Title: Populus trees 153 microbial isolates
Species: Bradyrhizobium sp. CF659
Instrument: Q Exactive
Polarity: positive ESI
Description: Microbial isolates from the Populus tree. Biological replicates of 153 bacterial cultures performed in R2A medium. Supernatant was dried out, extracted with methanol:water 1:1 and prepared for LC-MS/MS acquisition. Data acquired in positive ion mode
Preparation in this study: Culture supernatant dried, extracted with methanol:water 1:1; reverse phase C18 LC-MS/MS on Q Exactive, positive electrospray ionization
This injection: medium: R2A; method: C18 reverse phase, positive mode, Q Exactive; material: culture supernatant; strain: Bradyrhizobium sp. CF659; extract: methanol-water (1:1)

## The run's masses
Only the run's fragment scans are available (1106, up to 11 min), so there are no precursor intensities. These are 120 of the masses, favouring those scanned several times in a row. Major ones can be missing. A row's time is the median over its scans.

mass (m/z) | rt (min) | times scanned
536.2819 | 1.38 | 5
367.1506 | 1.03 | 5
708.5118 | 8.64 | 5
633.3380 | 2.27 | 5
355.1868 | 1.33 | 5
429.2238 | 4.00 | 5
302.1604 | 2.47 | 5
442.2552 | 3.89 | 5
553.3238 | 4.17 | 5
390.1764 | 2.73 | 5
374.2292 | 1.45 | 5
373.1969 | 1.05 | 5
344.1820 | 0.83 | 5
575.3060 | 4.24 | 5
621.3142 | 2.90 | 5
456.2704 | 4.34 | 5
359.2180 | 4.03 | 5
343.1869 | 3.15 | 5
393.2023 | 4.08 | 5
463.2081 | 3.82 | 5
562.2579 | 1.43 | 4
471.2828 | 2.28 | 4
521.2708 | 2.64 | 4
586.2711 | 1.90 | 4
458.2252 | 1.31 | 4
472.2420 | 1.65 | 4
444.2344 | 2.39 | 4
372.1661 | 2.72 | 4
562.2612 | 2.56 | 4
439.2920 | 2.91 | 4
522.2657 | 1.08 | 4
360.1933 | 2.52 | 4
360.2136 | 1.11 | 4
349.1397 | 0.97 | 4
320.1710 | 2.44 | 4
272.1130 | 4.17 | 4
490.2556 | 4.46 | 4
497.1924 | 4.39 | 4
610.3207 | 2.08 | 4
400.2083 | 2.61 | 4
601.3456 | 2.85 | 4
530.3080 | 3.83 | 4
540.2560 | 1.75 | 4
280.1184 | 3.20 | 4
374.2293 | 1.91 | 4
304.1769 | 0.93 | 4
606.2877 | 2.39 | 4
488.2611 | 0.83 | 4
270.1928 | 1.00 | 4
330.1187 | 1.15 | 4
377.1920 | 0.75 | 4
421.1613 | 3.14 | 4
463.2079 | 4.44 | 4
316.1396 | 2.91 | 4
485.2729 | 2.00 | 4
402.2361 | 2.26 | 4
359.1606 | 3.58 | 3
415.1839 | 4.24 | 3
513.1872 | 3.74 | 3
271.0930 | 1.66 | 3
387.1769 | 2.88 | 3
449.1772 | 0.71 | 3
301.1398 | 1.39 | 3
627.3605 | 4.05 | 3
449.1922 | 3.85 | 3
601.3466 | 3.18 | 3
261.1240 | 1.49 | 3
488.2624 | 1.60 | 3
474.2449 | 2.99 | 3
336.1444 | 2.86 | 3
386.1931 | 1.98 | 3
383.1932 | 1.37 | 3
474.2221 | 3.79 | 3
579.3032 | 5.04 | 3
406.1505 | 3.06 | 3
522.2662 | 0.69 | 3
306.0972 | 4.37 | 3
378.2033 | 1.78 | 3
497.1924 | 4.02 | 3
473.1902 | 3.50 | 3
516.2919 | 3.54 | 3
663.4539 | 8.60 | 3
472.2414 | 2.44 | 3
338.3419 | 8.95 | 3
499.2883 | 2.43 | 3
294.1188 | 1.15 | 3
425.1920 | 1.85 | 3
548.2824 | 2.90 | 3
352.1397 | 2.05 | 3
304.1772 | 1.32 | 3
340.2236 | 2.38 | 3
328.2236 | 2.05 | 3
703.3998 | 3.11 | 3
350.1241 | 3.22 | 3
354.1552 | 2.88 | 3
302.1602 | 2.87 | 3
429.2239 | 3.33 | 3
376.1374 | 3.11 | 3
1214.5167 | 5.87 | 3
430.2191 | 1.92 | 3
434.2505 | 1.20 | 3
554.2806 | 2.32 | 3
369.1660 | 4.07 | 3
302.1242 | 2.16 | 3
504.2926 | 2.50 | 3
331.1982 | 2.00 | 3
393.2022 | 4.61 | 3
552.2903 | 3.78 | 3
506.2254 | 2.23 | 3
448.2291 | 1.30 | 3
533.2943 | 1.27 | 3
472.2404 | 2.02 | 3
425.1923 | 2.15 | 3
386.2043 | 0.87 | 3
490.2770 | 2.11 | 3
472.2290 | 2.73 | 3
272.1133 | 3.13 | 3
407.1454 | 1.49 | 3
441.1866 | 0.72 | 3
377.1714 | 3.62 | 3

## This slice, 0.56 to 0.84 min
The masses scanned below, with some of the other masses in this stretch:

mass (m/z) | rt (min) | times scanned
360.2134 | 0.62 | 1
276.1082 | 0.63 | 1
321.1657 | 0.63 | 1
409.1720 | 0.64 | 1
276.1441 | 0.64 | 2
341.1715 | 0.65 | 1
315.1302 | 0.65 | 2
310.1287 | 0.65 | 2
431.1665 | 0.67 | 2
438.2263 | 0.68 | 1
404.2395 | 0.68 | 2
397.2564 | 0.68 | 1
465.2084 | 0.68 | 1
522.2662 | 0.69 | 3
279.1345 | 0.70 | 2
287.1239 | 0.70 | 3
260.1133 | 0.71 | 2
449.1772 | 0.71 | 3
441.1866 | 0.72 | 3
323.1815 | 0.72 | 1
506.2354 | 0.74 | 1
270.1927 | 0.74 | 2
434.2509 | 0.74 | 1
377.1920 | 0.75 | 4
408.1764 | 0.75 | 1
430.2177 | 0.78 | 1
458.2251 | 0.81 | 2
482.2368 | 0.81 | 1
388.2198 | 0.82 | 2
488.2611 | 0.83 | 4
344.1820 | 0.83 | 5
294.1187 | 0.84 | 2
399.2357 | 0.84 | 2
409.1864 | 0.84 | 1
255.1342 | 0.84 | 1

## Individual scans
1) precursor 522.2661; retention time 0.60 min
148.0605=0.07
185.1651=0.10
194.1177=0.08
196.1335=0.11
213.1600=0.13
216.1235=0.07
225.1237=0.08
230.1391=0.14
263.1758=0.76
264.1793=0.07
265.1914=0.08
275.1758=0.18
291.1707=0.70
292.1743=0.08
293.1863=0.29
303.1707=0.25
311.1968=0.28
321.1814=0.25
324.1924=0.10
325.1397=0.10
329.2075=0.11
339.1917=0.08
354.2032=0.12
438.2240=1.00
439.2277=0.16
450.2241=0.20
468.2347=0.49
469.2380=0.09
Mass differences fit 3 H2O to 468.2347. Low-mass fragments fit 148.0605 C5H10NO4+.

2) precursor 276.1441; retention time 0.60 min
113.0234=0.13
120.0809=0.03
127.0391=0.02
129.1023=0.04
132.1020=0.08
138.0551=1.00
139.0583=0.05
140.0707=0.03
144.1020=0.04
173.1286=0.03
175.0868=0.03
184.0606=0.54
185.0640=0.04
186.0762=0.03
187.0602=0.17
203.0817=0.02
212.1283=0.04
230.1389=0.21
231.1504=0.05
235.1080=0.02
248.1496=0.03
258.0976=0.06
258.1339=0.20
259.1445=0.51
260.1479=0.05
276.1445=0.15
Ion C12H22NO6+, likely [M+H]+ of C12H21NO6; structure open.
Peak formulas, by exact mass: 113.0234 C5H5O3+ | 132.1020 C6H14NO2+ | 138.0551 C7H8NO2+ | 187.0602 C8H11O5+ (C4H11NO lost) | 212.1283 C11H18NO3+ (CH2O2 + H2O lost) | 230.1389 C11H20NO4+ (CH2O2 lost) | 258.1339 C12H20NO5+ (H2O lost) | 276.1445 C12H22NO6+ precursor

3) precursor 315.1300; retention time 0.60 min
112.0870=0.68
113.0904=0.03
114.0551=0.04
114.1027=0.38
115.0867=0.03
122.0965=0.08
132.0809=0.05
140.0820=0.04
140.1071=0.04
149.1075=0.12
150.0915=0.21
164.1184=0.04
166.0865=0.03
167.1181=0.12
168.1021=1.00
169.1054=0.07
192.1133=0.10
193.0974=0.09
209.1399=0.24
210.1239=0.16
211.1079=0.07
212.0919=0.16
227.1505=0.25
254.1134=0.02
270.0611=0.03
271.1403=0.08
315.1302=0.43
Formula only (level 4): C12H18N4O6, [M+H]+.
Peak formulas, by exact mass: 112.0870 C5H10N3+ | 114.0551 C5H8NO2+ | 114.1027 C5H12N3+ | 122.0965 C8H12N+ | 132.0809 C9H10N+ | 149.1075 C9H13N2+ | 150.0915 C9H12NO+ | 164.1184 C9H14N3+ | 167.1181 C9H15N2O+ | 168.1021 C9H14NO2+ | 192.1133 C10H14N3O+ | 193.0974 C10H13N2O2+ | 209.1399 C10H17N4O+ | 210.1239 C10H16N3O2+ | 211.1079 C10H15N2O3+ | 212.0919 C10H14NO4+ | 227.1505 C10H19N4O2+ (C2O4 lost) | 271.1403 C11H19N4O4+ (CO2 lost) | 315.1302 C12H19N4O6+ precursor

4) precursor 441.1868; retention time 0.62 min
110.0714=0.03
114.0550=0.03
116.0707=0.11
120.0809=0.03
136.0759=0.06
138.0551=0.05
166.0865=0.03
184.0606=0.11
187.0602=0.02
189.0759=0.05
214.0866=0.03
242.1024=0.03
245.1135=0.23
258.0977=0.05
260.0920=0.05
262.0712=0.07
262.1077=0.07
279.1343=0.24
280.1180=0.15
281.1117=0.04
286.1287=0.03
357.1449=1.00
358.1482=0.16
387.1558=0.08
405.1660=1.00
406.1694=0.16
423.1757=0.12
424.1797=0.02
Ion C20H29N2O9+, likely [M+H]+ of C20H28N2O9; structure open.
Peak formulas, by exact mass: 116.0707 C5H10NO2+ | 136.0759 C8H10NO+ | 138.0551 C7H8NO2+ | 184.0606 C8H10NO4+ | 189.0759 C8H13O5+ | 245.1135 C10H17N2O5+ | 258.0977 C11H16NO6+ | 260.0920 C14H14NO4+ | 262.0712 C13H12NO5+ | 262.1077 C14H16NO4+ | 279.1343 C14H19N2O4+ | 280.1180 C14H18NO5+ | 357.1449 C19H21N2O5+ | 387.1558 C20H23N2O6+ (3 H2O lost) | 405.1660 C20H25N2O7+ (2 H2O lost) | 423.1757 C20H27N2O8+ (H2O lost)

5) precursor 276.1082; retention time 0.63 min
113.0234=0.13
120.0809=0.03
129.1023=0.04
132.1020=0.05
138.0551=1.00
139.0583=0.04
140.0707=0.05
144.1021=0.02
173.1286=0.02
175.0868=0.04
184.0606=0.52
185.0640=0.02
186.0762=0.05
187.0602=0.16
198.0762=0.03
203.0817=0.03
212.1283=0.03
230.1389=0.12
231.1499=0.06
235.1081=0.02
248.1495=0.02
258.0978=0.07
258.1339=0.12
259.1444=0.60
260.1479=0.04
Best ion formula, uncertain: C11H18NO7+.
Peak formulas, by exact mass: 113.0234 C5H5O3+ | 132.1020 C6H14NO2+ | 138.0551 C7H8NO2+ | 140.0707 C7H10NO2+ | 184.0606 C8H10NO4+ (C3H8O3 lost) | 186.0762 C8H12NO4+ (C3H6O3 lost) | 187.0602 C8H11O5+ (C3H7NO2 lost) | 258.0978 C11H16NO6+ (H2O lost)

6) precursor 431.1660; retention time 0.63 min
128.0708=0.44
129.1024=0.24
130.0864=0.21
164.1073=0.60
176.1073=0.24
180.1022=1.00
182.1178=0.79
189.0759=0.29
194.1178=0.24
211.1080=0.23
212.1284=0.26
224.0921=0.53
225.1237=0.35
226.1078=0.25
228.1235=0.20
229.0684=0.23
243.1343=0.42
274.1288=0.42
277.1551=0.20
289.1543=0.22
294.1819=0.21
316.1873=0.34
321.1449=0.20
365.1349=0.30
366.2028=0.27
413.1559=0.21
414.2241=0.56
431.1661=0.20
Best ion formula, uncertain: C18H27N2O10+.
Peak formulas, by exact mass: 128.0708 C6H10NO2+ | 130.0864 C6H12NO2+ | 164.1073 C10H14NO+ | 176.1073 C11H14NO+ | 180.1022 C10H14NO2+ | 182.1178 C10H16NO2+ | 189.0759 C8H13O5+ | 194.1178 C11H16NO2+ | 211.1080 C10H15N2O3+ | 212.1284 C11H18NO3+ | 224.0921 C11H14NO4+ | 225.1237 C11H17N2O3+ | 226.1078 C11H16NO4+ | 228.1235 C11H18NO4+ | 243.1343 C11H19N2O4+ | 274.1288 C12H20NO6+ | 277.1551 C15H21N2O3+ | 289.1543 C16H21N2O3+ | 294.1819 C17H26O4+• | 321.1449 C16H21N2O5+ | 365.1349 C17H21N2O7+ | 413.1559 C18H25N2O9+ (H2O lost) | 431.1661 C18H27N2O10+ precursor

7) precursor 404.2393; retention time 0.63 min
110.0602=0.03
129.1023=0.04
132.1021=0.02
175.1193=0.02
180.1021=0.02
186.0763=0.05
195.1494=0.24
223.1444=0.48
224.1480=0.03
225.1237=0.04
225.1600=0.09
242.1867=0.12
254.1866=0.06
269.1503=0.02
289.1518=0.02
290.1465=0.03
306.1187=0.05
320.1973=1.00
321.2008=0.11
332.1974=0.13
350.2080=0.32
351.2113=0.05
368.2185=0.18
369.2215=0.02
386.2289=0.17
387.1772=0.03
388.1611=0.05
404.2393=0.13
Ion C18H34N3O7+, likely [M+H]+ of C18H33N3O7; structure open.
Peak formulas, by exact mass: 186.0763 C8H12NO4+ | 195.1494 C11H19N2O+ | 223.1444 C12H19N2O2+ | 225.1600 C12H21N2O2+ | 242.1867 C12H24N3O2+ | 254.1866 C13H24N3O2+ | 320.1973 C17H26N3O3+ | 332.1974 C18H26N3O3+ | 350.2080 C18H28N3O4+ (3 H2O lost) | 368.2185 C18H30N3O5+ (2 H2O lost) | 386.2289 C18H32N3O6+ (H2O lost) | 404.2393 C18H34N3O7+ precursor

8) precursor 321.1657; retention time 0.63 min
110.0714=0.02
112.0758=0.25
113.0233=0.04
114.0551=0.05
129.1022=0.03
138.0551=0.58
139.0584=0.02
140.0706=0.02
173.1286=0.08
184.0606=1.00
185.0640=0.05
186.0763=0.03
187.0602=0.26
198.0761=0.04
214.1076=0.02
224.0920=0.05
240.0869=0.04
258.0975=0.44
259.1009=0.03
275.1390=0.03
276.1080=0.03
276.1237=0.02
Low-mass fragments fit 173.1286 C8H17N2O2+, 112.0758 C6H10NO+.

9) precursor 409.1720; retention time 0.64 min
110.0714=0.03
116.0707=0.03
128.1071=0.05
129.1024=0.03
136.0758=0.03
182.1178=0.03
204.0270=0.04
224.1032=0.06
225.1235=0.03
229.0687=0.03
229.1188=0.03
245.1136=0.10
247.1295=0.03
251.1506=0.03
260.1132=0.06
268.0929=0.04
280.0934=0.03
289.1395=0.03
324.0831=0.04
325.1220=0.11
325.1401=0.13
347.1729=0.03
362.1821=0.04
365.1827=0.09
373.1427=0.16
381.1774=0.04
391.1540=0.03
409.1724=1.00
Best ion formula, uncertain: C18H25N4O7+. This scan alone may not settle the call.
Peak formulas, by exact mass: 110.0714 C5H8N3+ | 116.0707 C5H10NO2+ | 128.1071 C7H14NO+ | 136.0758 C8H10NO+ | 182.1178 C10H16NO2+ | 204.0270 C7H8O7+• | 224.1032 C10H14N3O3+ | 225.1235 C11H17N2O3+ | 229.0687 C8H11N3O5+• | 229.1188 C10H17N2O4+ | 245.1136 C10H17N2O5+ | 247.1295 C10H19N2O5+ | 251.1506 C12H19N4O2+ | 260.1132 C11H18NO6+ | 268.0929 C11H14N3O5+ | 280.0934 C12H14N3O5+ | 289.1395 C12H21N2O6+ | 324.0831 C13H14N3O7+ (C5H11N lost) | 325.1401 C15H21N2O6+ (C3H4N2O lost) | 347.1729 C17H23N4O4+ (CH2O3 lost) | 365.1827 C17H25N4O5+ (CO2 lost) | 381.1774 C17H25N4O6+ (CO lost) | 409.1724 C18H25N4O7+ precursor

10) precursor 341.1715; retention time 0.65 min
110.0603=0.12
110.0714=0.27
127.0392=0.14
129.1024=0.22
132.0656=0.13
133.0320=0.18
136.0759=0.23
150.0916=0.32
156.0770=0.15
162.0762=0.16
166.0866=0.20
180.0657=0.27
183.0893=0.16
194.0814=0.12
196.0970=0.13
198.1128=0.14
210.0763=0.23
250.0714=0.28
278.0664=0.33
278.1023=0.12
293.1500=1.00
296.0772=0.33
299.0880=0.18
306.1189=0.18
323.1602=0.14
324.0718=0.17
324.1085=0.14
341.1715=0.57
Ion C16H25N2O6+, likely [M+H]+ of C16H24N2O6; structure open.
Peak formulas, by exact mass: 110.0603 C6H8NO+ | 127.0392 C6H7O3+ | 132.0656 C5H10NO3+ | 136.0759 C8H10NO+ | 150.0916 C9H12NO+ | 162.0762 C6H12NO4+ | 166.0866 C9H12NO2+ | 180.0657 C9H10NO3+ | 183.0893 C9H13NO3+• | 194.0814 C10H12NO3+ | 196.0970 C10H14NO3+ | 198.1128 C10H16NO3+ | 210.0763 C10H12NO4+ | 278.1023 C14H16NO5+ | 293.1500 C15H21N2O4+ (CH4O2 lost) | 323.1602 C16H23N2O5+ (H2O lost) | 341.1715 C16H25N2O6+ precursor

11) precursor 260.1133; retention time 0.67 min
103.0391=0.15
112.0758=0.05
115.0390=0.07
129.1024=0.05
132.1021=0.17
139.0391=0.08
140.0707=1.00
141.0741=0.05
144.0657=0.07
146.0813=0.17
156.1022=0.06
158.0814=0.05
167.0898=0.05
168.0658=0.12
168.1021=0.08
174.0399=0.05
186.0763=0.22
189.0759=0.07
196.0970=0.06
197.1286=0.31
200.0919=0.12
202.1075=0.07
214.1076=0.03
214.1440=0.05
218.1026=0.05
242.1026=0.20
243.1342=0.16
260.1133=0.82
Composition C11H18NO6+; not identified further. Likely class: Carboxylic acids and derivatives.
Peak formulas, by exact mass: 103.0391 C4H7O3+ | 112.0758 C6H10NO+ | 115.0390 C5H7O3+ | 132.1021 C6H14NO2+ | 139.0391 C7H7O3+ | 140.0707 C7H10NO2+ | 144.0657 C6H10NO3+ | 146.0813 C6H12NO3+ | 156.1022 C8H14NO2+ | 158.0814 C7H12NO3+ | 168.0658 C8H10NO3+ (C3H8O3 lost) | 168.1021 C9H14NO2+ (C2H4O4 lost) | 174.0399 C6H8NO5+ (C5H10O lost) | 186.0763 C8H12NO4+ (C3H6O2 lost) | 189.0759 C8H13O5+ (C3H5NO lost) | 196.0970 C10H14NO3+ (CH2O2 + H2O lost) | 200.0919 C9H14NO4+ (C2H4O2 lost) | 202.1075 C9H16NO4+ (C2H2O2 lost) | 218.1026 C9H16NO5+ (C2H2O lost) | 242.1026 C11H16NO5+ (H2O lost) | 260.1133 C11H18NO6+ precursor

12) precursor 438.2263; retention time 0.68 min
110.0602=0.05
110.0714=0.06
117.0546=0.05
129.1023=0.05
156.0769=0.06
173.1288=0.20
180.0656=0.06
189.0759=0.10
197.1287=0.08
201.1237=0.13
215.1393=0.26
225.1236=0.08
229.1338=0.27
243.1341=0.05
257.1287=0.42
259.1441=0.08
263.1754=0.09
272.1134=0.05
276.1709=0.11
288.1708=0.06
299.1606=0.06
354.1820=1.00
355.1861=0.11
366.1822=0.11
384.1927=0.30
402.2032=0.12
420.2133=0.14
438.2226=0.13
Low-mass fragments fit 173.1288 C8H17N2O2+, 156.0769 C6H10N3O2+, 117.0546 C5H9O3+, 110.0714 C5H8N3+.

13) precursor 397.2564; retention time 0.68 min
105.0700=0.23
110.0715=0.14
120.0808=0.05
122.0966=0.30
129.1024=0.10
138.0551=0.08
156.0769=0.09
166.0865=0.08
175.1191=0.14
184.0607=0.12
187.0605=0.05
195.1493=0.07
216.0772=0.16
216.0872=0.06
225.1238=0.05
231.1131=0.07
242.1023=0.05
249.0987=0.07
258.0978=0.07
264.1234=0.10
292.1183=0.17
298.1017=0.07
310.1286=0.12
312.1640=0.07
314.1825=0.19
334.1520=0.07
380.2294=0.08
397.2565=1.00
Best ion formula, uncertain: C18H33N6O4+. This scan alone may not settle the call.
Peak formulas, by exact mass: 105.0700 C8H9+ | 110.0715 C5H8N3+ | 120.0808 C8H10N+ | 122.0966 C8H12N+ | 138.0551 C7H8NO2+ | 156.0769 C6H10N3O2+ | 166.0865 C9H12NO2+ | 175.1191 C6H15N4O2+ | 184.0607 C8H10NO4+ | 195.1493 C11H19N2O+ | 216.0772 C11H10N3O2+ | 225.1238 C11H17N2O3+ | 264.1234 C14H18NO4+ | 314.1825 C13H24N5O4+ (C5H9N lost) | 380.2294 C18H30N5O4+ (NH3 lost) | 397.2565 C18H33N6O4+ precursor

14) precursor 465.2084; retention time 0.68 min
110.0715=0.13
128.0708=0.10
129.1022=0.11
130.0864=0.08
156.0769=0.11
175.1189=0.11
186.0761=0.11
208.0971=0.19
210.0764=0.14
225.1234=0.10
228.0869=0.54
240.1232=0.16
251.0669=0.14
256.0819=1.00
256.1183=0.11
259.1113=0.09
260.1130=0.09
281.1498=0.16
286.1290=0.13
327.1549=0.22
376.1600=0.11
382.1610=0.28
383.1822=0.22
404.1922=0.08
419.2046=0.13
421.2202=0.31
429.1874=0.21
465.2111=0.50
Ion C20H29N6O7+, likely [M+H]+ of C20H28N6O7; structure open. This scan alone may not settle the call.
Peak formulas, by exact mass: 110.0715 C5H8N3+ | 128.0708 C6H10NO2+ | 130.0864 C6H12NO2+ | 156.0769 C6H10N3O2+ | 175.1189 C6H15N4O2+ | 186.0761 C8H12NO4+ | 208.0971 C11H14NO3+ | 210.0764 C10H12NO4+ | 225.1234 C11H17N2O3+ | 228.0869 C10H14NO5+ | 240.1232 C12H18NO4+ | 256.0819 C11H14NO6+ | 256.1183 C12H18NO5+ | 260.1130 C11H18NO6+ | 281.1498 C14H21N2O4+ | 327.1549 C15H23N2O6+ | 382.1610 C17H24N3O7+ (C3H5N3 lost) | 404.1922 C19H26N5O5+ (CH3NO2 lost) | 419.2046 C19H27N6O5+ (CH2O2 lost) | 421.2202 C19H29N6O5+ (CO2 lost) | 429.1874 C20H25N6O5+ (2 H2O lost) | 465.2111 C20H29N6O7+ precursor

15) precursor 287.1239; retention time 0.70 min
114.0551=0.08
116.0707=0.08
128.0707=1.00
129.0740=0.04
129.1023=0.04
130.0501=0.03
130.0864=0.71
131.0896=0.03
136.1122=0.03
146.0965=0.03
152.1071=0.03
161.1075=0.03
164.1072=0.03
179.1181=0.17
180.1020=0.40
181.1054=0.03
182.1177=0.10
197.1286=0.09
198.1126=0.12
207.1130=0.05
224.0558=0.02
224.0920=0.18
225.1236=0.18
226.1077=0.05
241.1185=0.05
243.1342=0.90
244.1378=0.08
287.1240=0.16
Composition C12H19N2O6+; not identified further. Likely class: Carboxylic acids and derivatives.
Peak formulas, by exact mass: 114.0551 C5H8NO2+ | 116.0707 C5H10NO2+ | 128.0707 C6H10NO2+ | 130.0864 C6H12NO2+ | 179.1181 C10H15N2O+ | 180.1020 C10H14NO2+ | 182.1177 C10H16NO2+ | 197.1286 C10H17N2O2+ (C2H2O4 lost) | 198.1126 C10H16NO3+ (C2H3NO3 lost) | 207.1130 C11H15N2O2+ (CH4O4 lost) | 224.0920 C11H14NO4+ (CH5NO2 lost) | 225.1236 C11H17N2O3+ (CH2O3 lost) | 226.1077 C11H16NO4+ (CH3NO2 lost) | 241.1185 C11H17N2O4+ (CH2O2 lost) | 243.1342 C11H19N2O4+ (CO2 lost) | 287.1240 C12H19N2O6+ precursor

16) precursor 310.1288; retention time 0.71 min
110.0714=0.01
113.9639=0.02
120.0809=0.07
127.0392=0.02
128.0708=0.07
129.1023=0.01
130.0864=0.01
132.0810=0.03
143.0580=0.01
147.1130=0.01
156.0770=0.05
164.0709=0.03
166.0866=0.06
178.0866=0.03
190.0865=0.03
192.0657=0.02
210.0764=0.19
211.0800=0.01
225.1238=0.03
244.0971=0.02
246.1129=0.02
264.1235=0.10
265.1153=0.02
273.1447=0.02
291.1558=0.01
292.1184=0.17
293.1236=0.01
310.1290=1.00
Composition C15H20NO6+; not identified further. Likely class: Carboxylic acids and derivatives.
Peak formulas, by exact mass: 120.0809 C8H10N+ | 127.0392 C6H7O3+ | 128.0708 C6H10NO2+ | 130.0864 C6H12NO2+ | 132.0810 C9H10N+ | 164.0709 C9H10NO2+ | 166.0866 C9H12NO2+ | 178.0866 C10H12NO2+ | 190.0865 C11H12NO2+ | 192.0657 C10H10NO3+ | 210.0764 C10H12NO4+ | 244.0971 C14H14NO3+ | 246.1129 C14H16NO3+ (CH2O2 + H2O lost) | 264.1235 C14H18NO4+ (CH2O2 lost) | 292.1184 C15H18NO5+ (H2O lost) | 310.1290 C15H20NO6+ precursor

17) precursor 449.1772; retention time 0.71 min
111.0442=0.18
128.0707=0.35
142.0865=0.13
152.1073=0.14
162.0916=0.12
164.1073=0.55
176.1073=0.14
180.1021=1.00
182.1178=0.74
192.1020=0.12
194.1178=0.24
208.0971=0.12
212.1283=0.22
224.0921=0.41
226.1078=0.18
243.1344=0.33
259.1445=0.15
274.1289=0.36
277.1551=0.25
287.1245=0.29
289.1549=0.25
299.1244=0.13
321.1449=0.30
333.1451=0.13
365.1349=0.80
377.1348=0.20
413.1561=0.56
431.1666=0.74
Ion C18H29N2O11+, likely [M+H]+ of C18H28N2O11; structure open.
Peak formulas, by exact mass: 111.0442 C6H7O2+ | 128.0707 C6H10NO2+ | 142.0865 C7H12NO2+ | 152.1073 C9H14NO+ | 162.0916 C10H12NO+ | 164.1073 C10H14NO+ | 176.1073 C11H14NO+ | 180.1021 C10H14NO2+ | 182.1178 C10H16NO2+ | 192.1020 C11H14NO2+ | 194.1178 C11H16NO2+ | 208.0971 C11H14NO3+ | 212.1283 C11H18NO3+ | 224.0921 C11H14NO4+ | 226.1078 C11H16NO4+ | 243.1344 C11H19N2O4+ | 259.1445 C15H19N2O2+ | 274.1289 C12H20NO6+ | 277.1551 C15H21N2O3+ | 287.1245 C12H19N2O6+ | 289.1549 C16H21N2O3+ | 299.1244 C13H19N2O6+ | 321.1449 C16H21N2O5+ | 333.1451 C17H21N2O5+ | 365.1349 C17H21N2O7+ | 377.1348 C18H21N2O7+ | 413.1561 C18H25N2O9+ (2 H2O lost) | 431.1666 C18H27N2O10+ (H2O lost)

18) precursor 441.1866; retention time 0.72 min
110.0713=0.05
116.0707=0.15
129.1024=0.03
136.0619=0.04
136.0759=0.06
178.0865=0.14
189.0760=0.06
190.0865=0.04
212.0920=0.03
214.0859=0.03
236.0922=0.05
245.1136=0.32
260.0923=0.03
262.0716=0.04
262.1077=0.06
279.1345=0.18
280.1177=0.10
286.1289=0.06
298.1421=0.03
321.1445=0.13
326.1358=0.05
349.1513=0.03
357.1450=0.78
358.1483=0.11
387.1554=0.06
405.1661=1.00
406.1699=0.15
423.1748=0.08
Ion C20H29N2O9+, likely [M+H]+ of C20H28N2O9; structure open.
Peak formulas, by exact mass: 116.0707 C5H10NO2+ | 136.0759 C8H10NO+ | 178.0865 C10H12NO2+ | 189.0760 C8H13O5+ | 236.0922 C12H14NO4+ | 245.1136 C10H17N2O5+ | 262.0716 C13H12NO5+ | 262.1077 C14H16NO4+ | 279.1345 C14H19N2O4+ | 280.1177 C14H18NO5+ | 286.1289 C13H20NO6+ | 321.1445 C16H21N2O5+ | 357.1450 C19H21N2O5+ | 387.1554 C20H23N2O6+ (3 H2O lost) | 405.1661 C20H25N2O7+ (2 H2O lost)

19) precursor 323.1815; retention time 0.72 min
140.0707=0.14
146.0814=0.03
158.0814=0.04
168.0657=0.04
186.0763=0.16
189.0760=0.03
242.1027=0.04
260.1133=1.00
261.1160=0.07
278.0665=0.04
Best ion formula, uncertain: C13H27N2O7+. Another ion of the same compound would help confirm this.
Peak formulas, by exact mass: 140.0707 C7H10NO2+ | 242.1027 C11H16NO5+ | 260.1133 C11H18NO6+

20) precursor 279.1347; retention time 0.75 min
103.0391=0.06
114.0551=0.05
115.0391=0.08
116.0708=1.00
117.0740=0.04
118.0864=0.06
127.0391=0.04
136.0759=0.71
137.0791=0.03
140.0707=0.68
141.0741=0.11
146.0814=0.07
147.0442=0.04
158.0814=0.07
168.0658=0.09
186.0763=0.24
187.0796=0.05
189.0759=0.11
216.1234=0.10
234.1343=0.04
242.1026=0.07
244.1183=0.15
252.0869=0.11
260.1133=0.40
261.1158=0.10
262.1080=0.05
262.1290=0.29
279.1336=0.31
Composition C14H19N2O4+; not identified further. Likely class: Carboxylic acids and derivatives.
Peak formulas, by exact mass: 103.0391 C4H7O3+ | 114.0551 C5H8NO2+ | 115.0391 C5H7O3+ | 116.0708 C5H10NO2+ | 118.0864 C5H12NO2+ | 136.0759 C8H10NO+ | 140.0707 C7H10NO2+ | 146.0814 C6H12NO3+ | 147.0442 C9H7O2+ | 158.0814 C7H12NO3+ | 168.0658 C8H10NO3+ | 186.0763 C8H12NO4+ (C6H7N lost) | 262.1080 C14H16NO4+ (NH3 lost) | 279.1336 C14H19N2O4+ precursor

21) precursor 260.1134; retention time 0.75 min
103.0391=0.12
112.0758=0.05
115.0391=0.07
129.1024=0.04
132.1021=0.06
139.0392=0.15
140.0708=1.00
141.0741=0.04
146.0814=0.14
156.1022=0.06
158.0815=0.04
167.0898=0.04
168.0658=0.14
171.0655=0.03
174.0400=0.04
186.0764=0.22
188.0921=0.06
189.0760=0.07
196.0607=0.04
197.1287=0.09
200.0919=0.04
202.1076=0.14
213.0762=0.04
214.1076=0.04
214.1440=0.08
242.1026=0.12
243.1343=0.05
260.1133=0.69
Composition C11H18NO6+; not identified further.
Peak formulas, by exact mass: 103.0391 C4H7O3+ | 112.0758 C6H10NO+ | 115.0391 C5H7O3+ | 132.1021 C6H14NO2+ | 139.0392 C7H7O3+ | 140.0708 C7H10NO2+ | 146.0814 C6H12NO3+ | 156.1022 C8H14NO2+ | 158.0815 C7H12NO3+ | 168.0658 C8H10NO3+ (C3H8O3 lost) | 186.0764 C8H12NO4+ (C3H6O2 lost) | 188.0921 C8H14NO4+ (C3H4O2 lost) | 189.0760 C8H13O5+ (C3H5NO lost) | 196.0607 C9H10NO4+ | 200.0919 C9H14NO4+ (C2H4O2 lost) | 202.1076 C9H16NO4+ (C2H2O2 lost) | 213.0762 C10H13O5+ (CH5NO lost) | 242.1026 C11H16NO5+ (H2O lost) | 260.1133 C11H18NO6+ precursor

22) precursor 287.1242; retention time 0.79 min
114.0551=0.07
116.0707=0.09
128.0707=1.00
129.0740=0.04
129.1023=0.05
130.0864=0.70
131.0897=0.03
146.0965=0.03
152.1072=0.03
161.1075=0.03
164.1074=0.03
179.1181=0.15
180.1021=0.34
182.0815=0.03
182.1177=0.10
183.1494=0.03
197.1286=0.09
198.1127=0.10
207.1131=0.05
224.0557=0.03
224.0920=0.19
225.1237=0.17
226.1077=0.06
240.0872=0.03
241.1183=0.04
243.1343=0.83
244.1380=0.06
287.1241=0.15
Composition C12H19N2O6+; not identified further. Likely class: Carboxylic acids and derivatives.
Peak formulas, by exact mass: 114.0551 C5H8NO2+ | 116.0707 C5H10NO2+ | 128.0707 C6H10NO2+ | 130.0864 C6H12NO2+ | 179.1181 C10H15N2O+ | 180.1021 C10H14NO2+ | 182.1177 C10H16NO2+ | 197.1286 C10H17N2O2+ (C2H2O4 lost) | 198.1127 C10H16NO3+ (C2H3NO3 lost) | 207.1131 C11H15N2O2+ (CH4O4 lost) | 224.0920 C11H14NO4+ (CH5NO2 lost) | 225.1237 C11H17N2O3+ (CH2O3 lost) | 226.1077 C11H16NO4+ (CH3NO2 lost) | 243.1343 C11H19N2O4+ (CO2 lost) | 287.1241 C12H19N2O6+ precursor

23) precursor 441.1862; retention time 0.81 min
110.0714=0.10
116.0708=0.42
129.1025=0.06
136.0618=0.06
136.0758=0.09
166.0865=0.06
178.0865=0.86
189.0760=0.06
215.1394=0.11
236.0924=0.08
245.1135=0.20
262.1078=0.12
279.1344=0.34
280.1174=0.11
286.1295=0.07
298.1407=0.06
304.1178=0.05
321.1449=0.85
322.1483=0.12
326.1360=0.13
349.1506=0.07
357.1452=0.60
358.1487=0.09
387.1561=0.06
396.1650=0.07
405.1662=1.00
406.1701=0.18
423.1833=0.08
Ion C20H29N2O9+, likely [M+H]+ of C20H28N2O9; structure open. This scan alone may not settle the call.
Peak formulas, by exact mass: 116.0708 C5H10NO2+ | 136.0758 C8H10NO+ | 166.0865 C9H12NO2+ | 178.0865 C10H12NO2+ | 189.0760 C8H13O5+ | 215.1394 C10H19N2O3+ | 236.0924 C12H14NO4+ | 245.1135 C10H17N2O5+ | 262.1078 C14H16NO4+ | 279.1344 C14H19N2O4+ | 280.1174 C14H18NO5+ | 286.1295 C13H20NO6+ | 304.1178 C16H18NO5+ | 321.1449 C16H21N2O5+ | 326.1360 C16H22O7+• | 349.1506 C15H25O9+ (C5H4N2 lost) | 357.1452 C19H21N2O5+ | 387.1561 C20H23N2O6+ (3 H2O lost) | 396.1650 C19H26NO8+ (CH3NO lost) | 405.1662 C20H25N2O7+ (2 H2O lost)

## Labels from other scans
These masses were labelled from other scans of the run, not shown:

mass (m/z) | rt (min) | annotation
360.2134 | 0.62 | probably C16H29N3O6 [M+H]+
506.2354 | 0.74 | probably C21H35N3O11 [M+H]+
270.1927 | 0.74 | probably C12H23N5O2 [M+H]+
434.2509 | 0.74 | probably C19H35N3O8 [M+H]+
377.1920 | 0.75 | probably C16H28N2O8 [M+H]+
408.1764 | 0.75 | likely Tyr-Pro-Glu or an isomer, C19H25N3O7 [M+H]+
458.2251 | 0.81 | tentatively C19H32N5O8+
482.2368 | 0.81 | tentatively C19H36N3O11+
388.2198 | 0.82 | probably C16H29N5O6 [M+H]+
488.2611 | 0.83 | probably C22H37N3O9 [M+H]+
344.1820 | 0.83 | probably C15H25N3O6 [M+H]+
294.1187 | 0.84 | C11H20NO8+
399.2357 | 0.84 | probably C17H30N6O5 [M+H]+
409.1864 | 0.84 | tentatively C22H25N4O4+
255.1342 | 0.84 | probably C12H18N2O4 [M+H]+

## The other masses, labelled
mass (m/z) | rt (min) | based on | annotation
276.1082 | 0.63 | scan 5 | tentatively C11H18NO7+
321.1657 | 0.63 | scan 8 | no label
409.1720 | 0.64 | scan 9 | tentatively C18H25N4O7+
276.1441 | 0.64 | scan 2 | probably C12H21NO6 [M+H]+
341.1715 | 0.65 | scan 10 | probably C16H24N2O6 [M+H]+
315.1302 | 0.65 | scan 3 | probably C12H18N4O6 [M+H]+
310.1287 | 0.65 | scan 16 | C15H20NO6+
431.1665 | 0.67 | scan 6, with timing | probably [M+H-H2O]+ of the molecule that gives 449.1772 (C18H28N2O11)
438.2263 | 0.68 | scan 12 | no label
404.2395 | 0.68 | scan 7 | probably C18H33N3O7 [M+H]+
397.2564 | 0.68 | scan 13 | tentatively C18H33N6O4+
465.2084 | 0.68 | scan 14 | probably C20H28N6O7 [M+H]+
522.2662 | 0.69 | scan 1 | no label
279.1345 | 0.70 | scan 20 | C14H19N2O4+
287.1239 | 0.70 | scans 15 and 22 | C12H19N2O6+
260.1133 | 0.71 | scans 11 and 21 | C11H18NO6+
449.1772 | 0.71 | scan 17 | probably C18H28N2O11 [M+H]+
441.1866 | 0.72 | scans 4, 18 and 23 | probably C20H28N2O9 [M+H]+
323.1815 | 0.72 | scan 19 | tentatively C13H27N2O7+
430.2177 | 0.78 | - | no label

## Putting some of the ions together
- At 0.71 min, 2 masses probably come from one molecule, C18H28N2O11: 449.1772 [M+H]+ and 431.1665 [M+H-H2O]+.